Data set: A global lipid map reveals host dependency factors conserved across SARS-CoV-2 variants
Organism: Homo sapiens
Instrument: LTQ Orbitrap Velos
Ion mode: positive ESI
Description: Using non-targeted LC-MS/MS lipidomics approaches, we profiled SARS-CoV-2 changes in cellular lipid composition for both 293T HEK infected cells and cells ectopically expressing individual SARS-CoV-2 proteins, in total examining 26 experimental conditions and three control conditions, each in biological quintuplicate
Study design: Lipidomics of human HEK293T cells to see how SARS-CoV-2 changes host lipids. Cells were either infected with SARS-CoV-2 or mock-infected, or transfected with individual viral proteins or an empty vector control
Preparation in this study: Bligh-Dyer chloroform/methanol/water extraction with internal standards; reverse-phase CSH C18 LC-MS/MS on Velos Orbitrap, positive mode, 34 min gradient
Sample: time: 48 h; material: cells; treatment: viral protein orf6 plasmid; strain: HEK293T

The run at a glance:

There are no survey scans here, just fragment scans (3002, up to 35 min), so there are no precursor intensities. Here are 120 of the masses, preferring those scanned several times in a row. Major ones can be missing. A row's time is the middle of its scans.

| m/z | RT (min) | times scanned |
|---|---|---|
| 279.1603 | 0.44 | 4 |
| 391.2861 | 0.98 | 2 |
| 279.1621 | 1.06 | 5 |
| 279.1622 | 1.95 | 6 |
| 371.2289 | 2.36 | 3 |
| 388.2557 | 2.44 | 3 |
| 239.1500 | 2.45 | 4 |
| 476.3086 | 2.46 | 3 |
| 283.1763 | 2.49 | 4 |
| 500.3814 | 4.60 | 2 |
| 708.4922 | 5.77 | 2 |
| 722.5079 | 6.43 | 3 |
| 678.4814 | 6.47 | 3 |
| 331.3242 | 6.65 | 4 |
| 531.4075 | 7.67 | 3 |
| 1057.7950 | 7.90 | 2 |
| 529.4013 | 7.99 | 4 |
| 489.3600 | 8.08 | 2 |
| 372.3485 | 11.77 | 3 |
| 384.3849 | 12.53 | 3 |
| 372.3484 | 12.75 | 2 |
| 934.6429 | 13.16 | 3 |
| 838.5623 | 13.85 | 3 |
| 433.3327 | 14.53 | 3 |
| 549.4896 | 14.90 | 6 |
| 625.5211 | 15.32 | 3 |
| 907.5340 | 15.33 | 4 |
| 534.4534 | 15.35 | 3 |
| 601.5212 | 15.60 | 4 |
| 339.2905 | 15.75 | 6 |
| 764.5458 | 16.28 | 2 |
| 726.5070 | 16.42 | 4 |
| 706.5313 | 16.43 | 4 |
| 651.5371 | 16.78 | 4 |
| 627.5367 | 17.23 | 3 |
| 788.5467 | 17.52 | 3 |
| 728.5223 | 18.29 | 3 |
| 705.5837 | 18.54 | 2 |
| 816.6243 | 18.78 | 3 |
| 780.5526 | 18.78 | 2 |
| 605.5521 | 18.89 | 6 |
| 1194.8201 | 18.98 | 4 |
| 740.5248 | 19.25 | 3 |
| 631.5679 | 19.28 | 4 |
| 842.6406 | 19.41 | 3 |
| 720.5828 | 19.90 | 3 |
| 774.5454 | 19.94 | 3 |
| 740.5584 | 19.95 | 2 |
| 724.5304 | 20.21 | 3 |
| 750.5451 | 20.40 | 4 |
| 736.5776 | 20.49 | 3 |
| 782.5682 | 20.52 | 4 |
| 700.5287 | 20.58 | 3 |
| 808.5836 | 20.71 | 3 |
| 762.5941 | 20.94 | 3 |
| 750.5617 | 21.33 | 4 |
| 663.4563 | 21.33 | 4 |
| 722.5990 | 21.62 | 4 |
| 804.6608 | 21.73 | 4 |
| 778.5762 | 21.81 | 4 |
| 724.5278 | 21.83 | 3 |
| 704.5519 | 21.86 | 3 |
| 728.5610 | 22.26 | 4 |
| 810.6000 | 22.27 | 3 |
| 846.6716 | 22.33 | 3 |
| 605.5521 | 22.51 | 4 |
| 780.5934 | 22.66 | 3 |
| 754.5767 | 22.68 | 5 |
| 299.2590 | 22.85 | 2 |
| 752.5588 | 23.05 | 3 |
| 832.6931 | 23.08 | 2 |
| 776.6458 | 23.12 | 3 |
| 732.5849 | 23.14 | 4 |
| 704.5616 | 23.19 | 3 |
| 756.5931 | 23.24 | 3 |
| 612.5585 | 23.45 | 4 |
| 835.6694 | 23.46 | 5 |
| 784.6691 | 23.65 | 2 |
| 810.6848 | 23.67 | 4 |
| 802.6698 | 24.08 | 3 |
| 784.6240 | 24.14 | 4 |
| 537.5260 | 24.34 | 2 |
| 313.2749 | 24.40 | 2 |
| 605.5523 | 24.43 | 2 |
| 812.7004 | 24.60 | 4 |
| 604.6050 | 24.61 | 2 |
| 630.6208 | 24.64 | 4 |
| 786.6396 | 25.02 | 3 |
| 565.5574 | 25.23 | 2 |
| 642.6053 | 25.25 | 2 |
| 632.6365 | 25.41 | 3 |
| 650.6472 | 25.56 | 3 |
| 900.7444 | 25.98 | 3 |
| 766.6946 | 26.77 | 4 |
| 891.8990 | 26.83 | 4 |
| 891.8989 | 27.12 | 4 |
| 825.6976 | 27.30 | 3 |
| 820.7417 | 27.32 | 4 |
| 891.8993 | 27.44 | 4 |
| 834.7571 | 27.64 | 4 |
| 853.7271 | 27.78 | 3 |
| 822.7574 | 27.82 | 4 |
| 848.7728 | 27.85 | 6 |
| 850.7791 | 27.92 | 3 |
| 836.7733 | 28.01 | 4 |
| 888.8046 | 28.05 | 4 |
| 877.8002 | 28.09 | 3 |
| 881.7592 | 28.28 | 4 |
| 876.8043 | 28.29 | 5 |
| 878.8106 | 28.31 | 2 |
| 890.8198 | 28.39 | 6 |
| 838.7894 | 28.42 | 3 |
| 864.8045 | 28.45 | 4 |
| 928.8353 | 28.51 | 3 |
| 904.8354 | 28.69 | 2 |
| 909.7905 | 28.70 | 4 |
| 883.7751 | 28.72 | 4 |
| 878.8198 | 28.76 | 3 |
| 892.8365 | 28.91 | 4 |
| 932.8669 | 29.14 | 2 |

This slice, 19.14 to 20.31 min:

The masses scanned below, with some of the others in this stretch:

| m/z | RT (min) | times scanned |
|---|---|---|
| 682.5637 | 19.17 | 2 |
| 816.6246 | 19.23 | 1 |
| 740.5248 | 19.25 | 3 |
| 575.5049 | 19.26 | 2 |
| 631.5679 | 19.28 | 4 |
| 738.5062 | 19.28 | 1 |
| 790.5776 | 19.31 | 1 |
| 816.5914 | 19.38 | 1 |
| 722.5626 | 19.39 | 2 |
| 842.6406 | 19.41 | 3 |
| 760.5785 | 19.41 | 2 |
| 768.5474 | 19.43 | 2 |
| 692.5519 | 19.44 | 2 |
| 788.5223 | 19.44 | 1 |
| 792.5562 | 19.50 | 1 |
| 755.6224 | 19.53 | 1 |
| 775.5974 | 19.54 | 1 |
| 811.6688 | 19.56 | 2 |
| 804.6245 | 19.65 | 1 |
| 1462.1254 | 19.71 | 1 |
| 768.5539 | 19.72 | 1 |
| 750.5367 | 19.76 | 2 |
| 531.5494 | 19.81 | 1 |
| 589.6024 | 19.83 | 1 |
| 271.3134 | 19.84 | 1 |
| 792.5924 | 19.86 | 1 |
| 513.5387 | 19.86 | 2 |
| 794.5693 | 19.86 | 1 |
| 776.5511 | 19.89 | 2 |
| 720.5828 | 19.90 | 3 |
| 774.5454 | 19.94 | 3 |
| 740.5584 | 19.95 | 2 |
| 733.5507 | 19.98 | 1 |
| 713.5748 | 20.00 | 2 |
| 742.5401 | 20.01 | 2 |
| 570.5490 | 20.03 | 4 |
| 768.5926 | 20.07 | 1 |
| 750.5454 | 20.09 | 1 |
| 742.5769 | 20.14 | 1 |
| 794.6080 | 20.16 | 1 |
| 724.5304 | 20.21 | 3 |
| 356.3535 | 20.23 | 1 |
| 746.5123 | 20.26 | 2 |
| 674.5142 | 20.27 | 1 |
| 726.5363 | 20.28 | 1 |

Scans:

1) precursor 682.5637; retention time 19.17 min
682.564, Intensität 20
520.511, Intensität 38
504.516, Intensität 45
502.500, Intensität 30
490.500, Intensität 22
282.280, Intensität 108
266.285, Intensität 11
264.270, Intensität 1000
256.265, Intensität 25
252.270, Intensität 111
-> Likely the lipid HexCer 34:1;O2 (C40H77NO8, [M+H-H2O]+). Confidence 0.81.
Assigned peaks:
  682.564 precursor
  504.516 C34H66NO+
  282.280 C18H36NO+
  264.270 C18H34N+
  252.270 C17H34N+

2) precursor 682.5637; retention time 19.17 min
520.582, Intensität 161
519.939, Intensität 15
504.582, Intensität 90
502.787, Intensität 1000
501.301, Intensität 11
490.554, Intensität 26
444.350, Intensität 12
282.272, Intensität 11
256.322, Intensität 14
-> Likely inorganic or metal-containing ion. This scan alone may not settle the call. Confidence 0.78.

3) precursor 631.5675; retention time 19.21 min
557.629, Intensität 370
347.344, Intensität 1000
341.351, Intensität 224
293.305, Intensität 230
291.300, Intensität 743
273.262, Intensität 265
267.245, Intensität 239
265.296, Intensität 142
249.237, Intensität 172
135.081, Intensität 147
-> Best ion formula, uncertain: C41H75O4+. This scan alone may not settle the call. Some main peaks are unassigned, so the spectrum may be mixed.

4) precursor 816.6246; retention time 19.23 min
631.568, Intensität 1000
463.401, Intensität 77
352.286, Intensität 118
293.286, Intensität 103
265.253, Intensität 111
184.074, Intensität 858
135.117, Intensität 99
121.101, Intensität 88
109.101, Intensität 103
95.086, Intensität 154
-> By mass alone: 135.117 C10H15+, 121.101 C9H13+, 109.101 C8H13+, 95.086 C7H11+.

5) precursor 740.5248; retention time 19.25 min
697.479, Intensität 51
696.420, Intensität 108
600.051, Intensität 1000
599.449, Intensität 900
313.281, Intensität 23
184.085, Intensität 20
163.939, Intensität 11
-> The ion is C41H75NO8P+. This scan alone may not settle the call. Some main peaks are unassigned, so the spectrum may be mixed.

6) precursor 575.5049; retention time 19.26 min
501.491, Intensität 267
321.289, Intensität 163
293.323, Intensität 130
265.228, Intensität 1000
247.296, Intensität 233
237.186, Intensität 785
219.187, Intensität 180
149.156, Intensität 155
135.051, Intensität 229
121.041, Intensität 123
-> Best ion formula, uncertain: C37H67O4+. Some main peaks are unassigned, so the spectrum may be mixed.

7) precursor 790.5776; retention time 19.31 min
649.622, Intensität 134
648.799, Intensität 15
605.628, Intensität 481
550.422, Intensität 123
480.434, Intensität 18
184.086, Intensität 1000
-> Best ion formula, uncertain: C46H81NO7P+. Confidence 0.83. Class: Glycerophospholipids. This scan alone may not settle the call.

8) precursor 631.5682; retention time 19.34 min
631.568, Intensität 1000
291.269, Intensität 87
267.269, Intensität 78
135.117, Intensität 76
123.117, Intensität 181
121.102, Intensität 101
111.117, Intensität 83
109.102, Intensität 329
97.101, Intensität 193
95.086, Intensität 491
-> C41H75O4+; most likely C41H76O5 as [M+H-H2O]+. No structure assigned. Confidence 0.88.
Assigned peaks:
  631.568 precursor
  291.269 C20H35O+
  267.269 C18H35O+
  135.117 C10H15+
  123.117 C9H15+
  121.102 C9H13+
  111.117 C8H15+
  109.102 C8H13+
  97.101 C7H13+
  95.086 C7H11+

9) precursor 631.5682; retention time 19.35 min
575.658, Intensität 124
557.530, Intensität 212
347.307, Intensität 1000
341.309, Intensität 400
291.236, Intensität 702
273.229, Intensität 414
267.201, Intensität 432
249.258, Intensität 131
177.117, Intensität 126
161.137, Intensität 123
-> Best ion formula, uncertain: C41H75O4+. Some main peaks are unassigned, so the spectrum may be mixed.

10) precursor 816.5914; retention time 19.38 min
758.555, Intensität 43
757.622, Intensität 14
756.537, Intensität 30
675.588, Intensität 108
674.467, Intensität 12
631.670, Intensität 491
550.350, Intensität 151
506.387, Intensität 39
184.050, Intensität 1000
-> Best ion formula, uncertain: C48H83NO7P+. This scan alone may not settle the call. Confidence 0.68.
Assigned peaks:
  675.588 C43H80O3P+

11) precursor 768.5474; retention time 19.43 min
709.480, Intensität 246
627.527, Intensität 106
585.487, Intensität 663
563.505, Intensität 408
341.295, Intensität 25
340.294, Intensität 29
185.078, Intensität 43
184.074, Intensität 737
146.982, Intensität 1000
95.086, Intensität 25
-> Best ion formula, uncertain: C43H77NO8P+. The selected precursor is its M+2 isotope peak.

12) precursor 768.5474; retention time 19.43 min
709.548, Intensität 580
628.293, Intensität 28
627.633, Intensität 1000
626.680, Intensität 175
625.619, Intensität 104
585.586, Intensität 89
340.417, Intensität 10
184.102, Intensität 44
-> The ion is C43H77NO8P+. The selected precursor is its M+2 isotope peak.

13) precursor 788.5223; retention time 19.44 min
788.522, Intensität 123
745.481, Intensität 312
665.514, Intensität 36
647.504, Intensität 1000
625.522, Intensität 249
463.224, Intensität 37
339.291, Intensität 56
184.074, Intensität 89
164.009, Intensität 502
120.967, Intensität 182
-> Best ion formula, uncertain: C43H76NNaO8P+. Confidence 0.84. Class: Glycerophospholipids.
Assigned peaks:
  788.522 precursor
  745.481 C41H71NaO8P+ (loss of C2H5N)
  625.522 C41H69O4+
  339.291 C21H39O3+
  164.009 C2H8NNaO4P+

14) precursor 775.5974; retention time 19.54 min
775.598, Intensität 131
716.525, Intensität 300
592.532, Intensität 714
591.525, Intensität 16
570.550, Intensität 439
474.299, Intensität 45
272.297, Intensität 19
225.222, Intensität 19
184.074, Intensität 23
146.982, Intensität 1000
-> Best ion formula, uncertain: C42H84N2O8P+. Confidence 0.81. Class: Glycerophospholipids. This scan alone may not settle the call.
Assigned peaks:
  775.598 precursor
  716.525 C39H75NO8P+ (loss of C3H9N)
  592.532 C37H70NO4+
  474.299 C24H45NO6P+

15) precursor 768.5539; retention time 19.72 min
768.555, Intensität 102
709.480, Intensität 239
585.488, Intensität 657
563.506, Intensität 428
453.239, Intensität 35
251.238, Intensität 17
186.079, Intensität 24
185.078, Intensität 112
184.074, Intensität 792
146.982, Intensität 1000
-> C41H80NNaO8P+; most likely C41H80NO8P as [M+Na]+. No structure assigned. Confidence 0.74. Class: Glycerophospholipids.
Assigned peaks:
  768.555 precursor
  709.480 C38H71NaO8P+ (loss of C3H9N)
  585.488 C36H66NaO4+
  563.506 C36H67O4+
  146.982 C2H5NaO4P+

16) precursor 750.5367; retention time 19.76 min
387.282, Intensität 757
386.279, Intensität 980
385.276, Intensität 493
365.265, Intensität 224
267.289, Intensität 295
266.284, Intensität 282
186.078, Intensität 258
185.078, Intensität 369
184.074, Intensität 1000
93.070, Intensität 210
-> By mass alone: 93.070 C7H9+.

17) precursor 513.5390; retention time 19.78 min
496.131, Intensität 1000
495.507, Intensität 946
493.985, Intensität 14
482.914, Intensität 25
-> Likely inorganic or metal-containing ion. This scan alone may not settle the call. Confidence 0.78.

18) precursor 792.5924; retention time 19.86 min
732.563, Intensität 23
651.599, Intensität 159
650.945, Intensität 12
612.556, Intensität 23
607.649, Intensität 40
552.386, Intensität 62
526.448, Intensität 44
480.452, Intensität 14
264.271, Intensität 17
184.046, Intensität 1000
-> Best ion formula, uncertain: C46H83NO7P+. This scan alone may not settle the call.

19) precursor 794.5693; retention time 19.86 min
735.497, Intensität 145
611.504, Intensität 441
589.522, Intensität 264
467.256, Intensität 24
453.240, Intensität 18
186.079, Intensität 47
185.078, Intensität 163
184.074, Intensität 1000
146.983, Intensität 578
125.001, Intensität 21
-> Best ion formula, uncertain: C43H82NNaO8P+. Confidence 0.67. Class: Glycerophospholipids.
Assigned peaks:
  735.497 C40H73NaO8P+ (loss of C3H9N)
  589.522 C38H69O4+
  146.983 C2H5NaO4P+

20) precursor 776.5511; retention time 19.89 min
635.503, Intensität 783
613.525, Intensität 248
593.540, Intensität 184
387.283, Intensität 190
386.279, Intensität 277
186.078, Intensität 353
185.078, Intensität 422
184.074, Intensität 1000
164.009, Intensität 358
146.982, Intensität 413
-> No confident match or formula.

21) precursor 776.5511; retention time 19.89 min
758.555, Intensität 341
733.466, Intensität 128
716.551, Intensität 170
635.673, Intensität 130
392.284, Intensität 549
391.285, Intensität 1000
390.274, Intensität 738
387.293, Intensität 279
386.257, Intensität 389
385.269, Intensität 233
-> Best ion formula, uncertain: C45H77NO7P+. The selected precursor is its M+2 isotope peak.

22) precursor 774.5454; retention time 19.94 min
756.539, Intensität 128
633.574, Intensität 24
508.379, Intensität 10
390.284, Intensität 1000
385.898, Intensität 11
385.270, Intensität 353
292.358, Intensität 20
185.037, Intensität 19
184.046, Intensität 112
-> Best ion formula, uncertain: C45H77NO7P+. This scan alone may not settle the call.

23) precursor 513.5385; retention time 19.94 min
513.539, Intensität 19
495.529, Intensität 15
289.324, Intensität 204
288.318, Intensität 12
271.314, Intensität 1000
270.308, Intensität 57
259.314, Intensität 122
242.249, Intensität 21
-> Likely inorganic or metal-containing ion. This scan alone may not settle the call. Confidence 0.78.

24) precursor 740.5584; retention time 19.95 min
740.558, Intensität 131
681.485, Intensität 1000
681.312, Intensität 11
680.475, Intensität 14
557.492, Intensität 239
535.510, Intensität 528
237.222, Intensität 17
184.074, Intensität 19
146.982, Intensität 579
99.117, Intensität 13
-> A weak lead: PC O-32:1, C40H80NO7P, [M+Na]+. Confidence 0.55.
Assigned peaks:
  740.558 precursor
  681.485 C37H71NaO7P+ (loss of C3H9N)
  557.492 C35H66NaO3+
  535.510 C35H67O3+
  146.982 C2H5NaO4P+

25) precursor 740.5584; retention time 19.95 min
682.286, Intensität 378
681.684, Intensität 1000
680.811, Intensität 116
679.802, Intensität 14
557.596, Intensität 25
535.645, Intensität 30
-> Best ion formula, uncertain: C40H80NNaO7P+. This scan alone may not settle the call. Some main peaks are unassigned, so the spectrum may be mixed.

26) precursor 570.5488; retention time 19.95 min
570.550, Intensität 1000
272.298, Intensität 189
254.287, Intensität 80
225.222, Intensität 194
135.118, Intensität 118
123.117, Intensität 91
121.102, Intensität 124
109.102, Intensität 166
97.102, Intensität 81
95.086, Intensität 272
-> By mass alone: 135.118 C10H15+, 123.117 C9H15+, 121.102 C9H13+, 109.102 C8H13+, 97.102 C7H13+, 95.086 C7H11+.

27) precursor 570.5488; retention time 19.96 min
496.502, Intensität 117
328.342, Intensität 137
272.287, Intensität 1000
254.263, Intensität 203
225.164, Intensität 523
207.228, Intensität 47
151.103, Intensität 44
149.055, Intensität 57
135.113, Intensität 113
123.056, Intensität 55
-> By mass alone: 135.113 C5H15N2O2+, 123.056 C6H7N2O+.

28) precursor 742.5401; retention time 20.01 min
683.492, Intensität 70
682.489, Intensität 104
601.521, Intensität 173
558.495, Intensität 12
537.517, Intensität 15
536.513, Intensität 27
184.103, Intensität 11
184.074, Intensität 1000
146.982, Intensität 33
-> Best ion formula, uncertain: C41H77NO8P+. Confidence 0.80.
Assigned peaks:
  601.521 C39H69O4+
  184.074 C5H15NO4P+

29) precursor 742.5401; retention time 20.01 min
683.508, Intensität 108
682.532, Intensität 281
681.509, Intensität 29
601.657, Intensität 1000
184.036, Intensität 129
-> Best ion formula, uncertain: C41H77NO8P+. This scan alone may not settle the call. Some main peaks are unassigned, so the spectrum may be mixed.

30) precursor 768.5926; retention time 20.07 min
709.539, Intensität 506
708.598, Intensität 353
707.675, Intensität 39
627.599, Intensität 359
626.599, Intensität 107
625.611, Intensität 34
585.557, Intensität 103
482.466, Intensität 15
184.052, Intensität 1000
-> Best ion formula, uncertain: C44H83NO7P+. This scan alone may not settle the call.

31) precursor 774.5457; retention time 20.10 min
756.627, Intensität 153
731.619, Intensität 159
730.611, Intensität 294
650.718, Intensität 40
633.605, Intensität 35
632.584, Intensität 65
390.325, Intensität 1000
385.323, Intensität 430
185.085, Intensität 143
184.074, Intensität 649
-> Best ion formula, uncertain: C45H77NO7P+.

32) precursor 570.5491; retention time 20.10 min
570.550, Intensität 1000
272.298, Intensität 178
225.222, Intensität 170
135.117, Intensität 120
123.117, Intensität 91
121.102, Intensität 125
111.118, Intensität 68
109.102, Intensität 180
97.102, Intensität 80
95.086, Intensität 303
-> By mass alone: 135.117 C10H15+, 123.117 C9H15+, 121.102 C9H13+, 111.118 C8H15+, 109.102 C8H13+, 97.102 C7H13+, 95.086 C7H11+.

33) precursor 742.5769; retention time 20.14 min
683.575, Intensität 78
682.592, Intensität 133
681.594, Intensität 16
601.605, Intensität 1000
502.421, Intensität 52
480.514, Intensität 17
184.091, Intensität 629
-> Best ion formula, uncertain: C42H81NO7P+. This scan alone may not settle the call.

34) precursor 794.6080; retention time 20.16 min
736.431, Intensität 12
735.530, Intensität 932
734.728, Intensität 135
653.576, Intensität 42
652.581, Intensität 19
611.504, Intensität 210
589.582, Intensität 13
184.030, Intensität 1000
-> Likely the lipid PC 38:3 (C46H86NO8P, [M+H-H2O]+). This scan alone may not settle the call. Confidence 0.75.
Assigned peaks:
  184.030 C8H9O3P+•

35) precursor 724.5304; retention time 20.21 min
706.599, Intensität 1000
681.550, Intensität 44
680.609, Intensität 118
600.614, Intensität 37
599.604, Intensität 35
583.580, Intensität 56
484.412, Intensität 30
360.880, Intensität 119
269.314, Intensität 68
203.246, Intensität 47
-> The ion is C41H75NO7P+. This scan alone may not settle the call. Some main peaks are unassigned, so the spectrum may be mixed.

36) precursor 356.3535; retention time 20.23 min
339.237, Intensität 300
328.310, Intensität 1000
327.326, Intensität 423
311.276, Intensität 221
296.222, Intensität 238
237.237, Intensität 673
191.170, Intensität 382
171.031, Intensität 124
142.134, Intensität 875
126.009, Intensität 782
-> The ion is C22H46NO2+. Some main peaks are unassigned, so the spectrum may be mixed.

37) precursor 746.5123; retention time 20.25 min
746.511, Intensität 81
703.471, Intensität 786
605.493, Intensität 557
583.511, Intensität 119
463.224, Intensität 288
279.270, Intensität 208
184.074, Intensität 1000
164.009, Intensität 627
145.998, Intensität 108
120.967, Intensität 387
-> Best ion formula, uncertain: C41H74NNaO7P+. This scan alone may not settle the call. Confidence 0.71.
Assigned peaks:
  746.511 precursor
  703.471 C39H69NaO7P+ (loss of C2H5N)
  583.511 C39H67O3+
  463.224 C23H37NaO6P+
  279.270 C19H35O+
  164.009 C2H8NNaO4P+
  145.998 C2H6NNaO3P+

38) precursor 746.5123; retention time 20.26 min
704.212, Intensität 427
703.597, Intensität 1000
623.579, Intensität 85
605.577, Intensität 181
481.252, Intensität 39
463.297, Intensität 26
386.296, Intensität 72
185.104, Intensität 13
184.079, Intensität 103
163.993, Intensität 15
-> Best ion formula, uncertain: C41H74NNaO7P+. This scan alone may not settle the call. Some main peaks are unassigned, so the spectrum may be mixed.

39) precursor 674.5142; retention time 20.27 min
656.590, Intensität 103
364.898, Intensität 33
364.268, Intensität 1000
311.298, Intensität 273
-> Best ion formula, uncertain: C37H73NO7P+. This scan alone may not settle the call.

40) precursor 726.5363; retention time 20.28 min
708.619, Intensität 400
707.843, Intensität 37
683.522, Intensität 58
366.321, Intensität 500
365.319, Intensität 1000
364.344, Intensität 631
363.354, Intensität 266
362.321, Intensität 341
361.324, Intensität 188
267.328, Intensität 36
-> Best ion formula, uncertain: C41H75NO7P+. The selected precursor is its M+2 isotope peak.

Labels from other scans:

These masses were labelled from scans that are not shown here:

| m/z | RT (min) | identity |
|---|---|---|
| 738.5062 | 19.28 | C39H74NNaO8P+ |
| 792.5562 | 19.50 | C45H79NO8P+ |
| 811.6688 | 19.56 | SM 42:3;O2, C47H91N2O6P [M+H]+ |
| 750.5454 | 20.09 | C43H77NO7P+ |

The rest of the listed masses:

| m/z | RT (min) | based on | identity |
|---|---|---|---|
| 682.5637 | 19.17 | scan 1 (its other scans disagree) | likely HexCer 34:1;O2, C40H77NO8 [M+H-H2O]+ |
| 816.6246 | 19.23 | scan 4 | unknown |
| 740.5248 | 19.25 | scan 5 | probably C41H75NO8P+ (the spectrum may be mixed) |
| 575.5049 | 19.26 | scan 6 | tentatively C37H67O4+ (the spectrum may be mixed) |
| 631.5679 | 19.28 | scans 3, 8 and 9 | probably C41H76O5 [M+H-H2O]+ |
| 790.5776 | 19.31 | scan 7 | tentatively C46H81NO7P+ |
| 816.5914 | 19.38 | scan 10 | tentatively C48H83NO7P+ |
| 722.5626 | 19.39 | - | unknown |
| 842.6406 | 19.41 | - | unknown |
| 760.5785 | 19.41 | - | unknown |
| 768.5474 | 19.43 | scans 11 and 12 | perhaps an isotope peak of C43H77NO8P+ |
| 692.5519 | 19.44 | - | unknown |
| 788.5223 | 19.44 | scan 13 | tentatively C43H76NNaO8P+ |
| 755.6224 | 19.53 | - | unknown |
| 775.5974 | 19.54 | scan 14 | tentatively C42H84N2O8P+ |
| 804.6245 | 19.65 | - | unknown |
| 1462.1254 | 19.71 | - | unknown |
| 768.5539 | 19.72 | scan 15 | probably C41H80NO8P [M+Na]+ |
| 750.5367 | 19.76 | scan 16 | unknown |
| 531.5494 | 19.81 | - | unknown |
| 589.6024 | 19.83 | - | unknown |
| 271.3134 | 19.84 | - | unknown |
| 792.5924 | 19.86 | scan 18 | tentatively C46H83NO7P+ |
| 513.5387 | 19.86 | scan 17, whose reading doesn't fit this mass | unknown |
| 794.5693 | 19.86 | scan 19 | tentatively C43H82NNaO8P+ |
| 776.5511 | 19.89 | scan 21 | perhaps an isotope peak of C45H77NO7P+ |
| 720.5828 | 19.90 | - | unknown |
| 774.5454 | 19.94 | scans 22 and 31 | tentatively C45H77NO7P+ |
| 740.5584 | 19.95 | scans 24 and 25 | tentatively PC O-32:1, C40H80NO7P [M+Na]+ |
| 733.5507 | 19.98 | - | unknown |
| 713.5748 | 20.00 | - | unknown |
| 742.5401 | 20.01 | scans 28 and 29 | tentatively C41H77NO8P+ |
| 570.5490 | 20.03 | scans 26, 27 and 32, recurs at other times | unknown (perhaps background, or a peak's tail) |
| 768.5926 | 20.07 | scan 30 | tentatively C44H83NO7P+ |
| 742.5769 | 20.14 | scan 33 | tentatively C42H81NO7P+ |
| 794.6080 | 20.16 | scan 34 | likely PC 38:3, C46H86NO8P [M+H-H2O]+ |
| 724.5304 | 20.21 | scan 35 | probably C41H75NO7P+ (the spectrum may be mixed) |
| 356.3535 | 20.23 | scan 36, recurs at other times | probably C22H46NO2+ (the spectrum may be mixed) (perhaps background, or a peak's tail) |
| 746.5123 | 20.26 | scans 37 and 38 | tentatively C41H74NNaO7P+ |
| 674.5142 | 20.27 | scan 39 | tentatively C37H73NO7P+ |
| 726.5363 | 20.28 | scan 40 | perhaps an isotope peak of C41H75NO7P+ |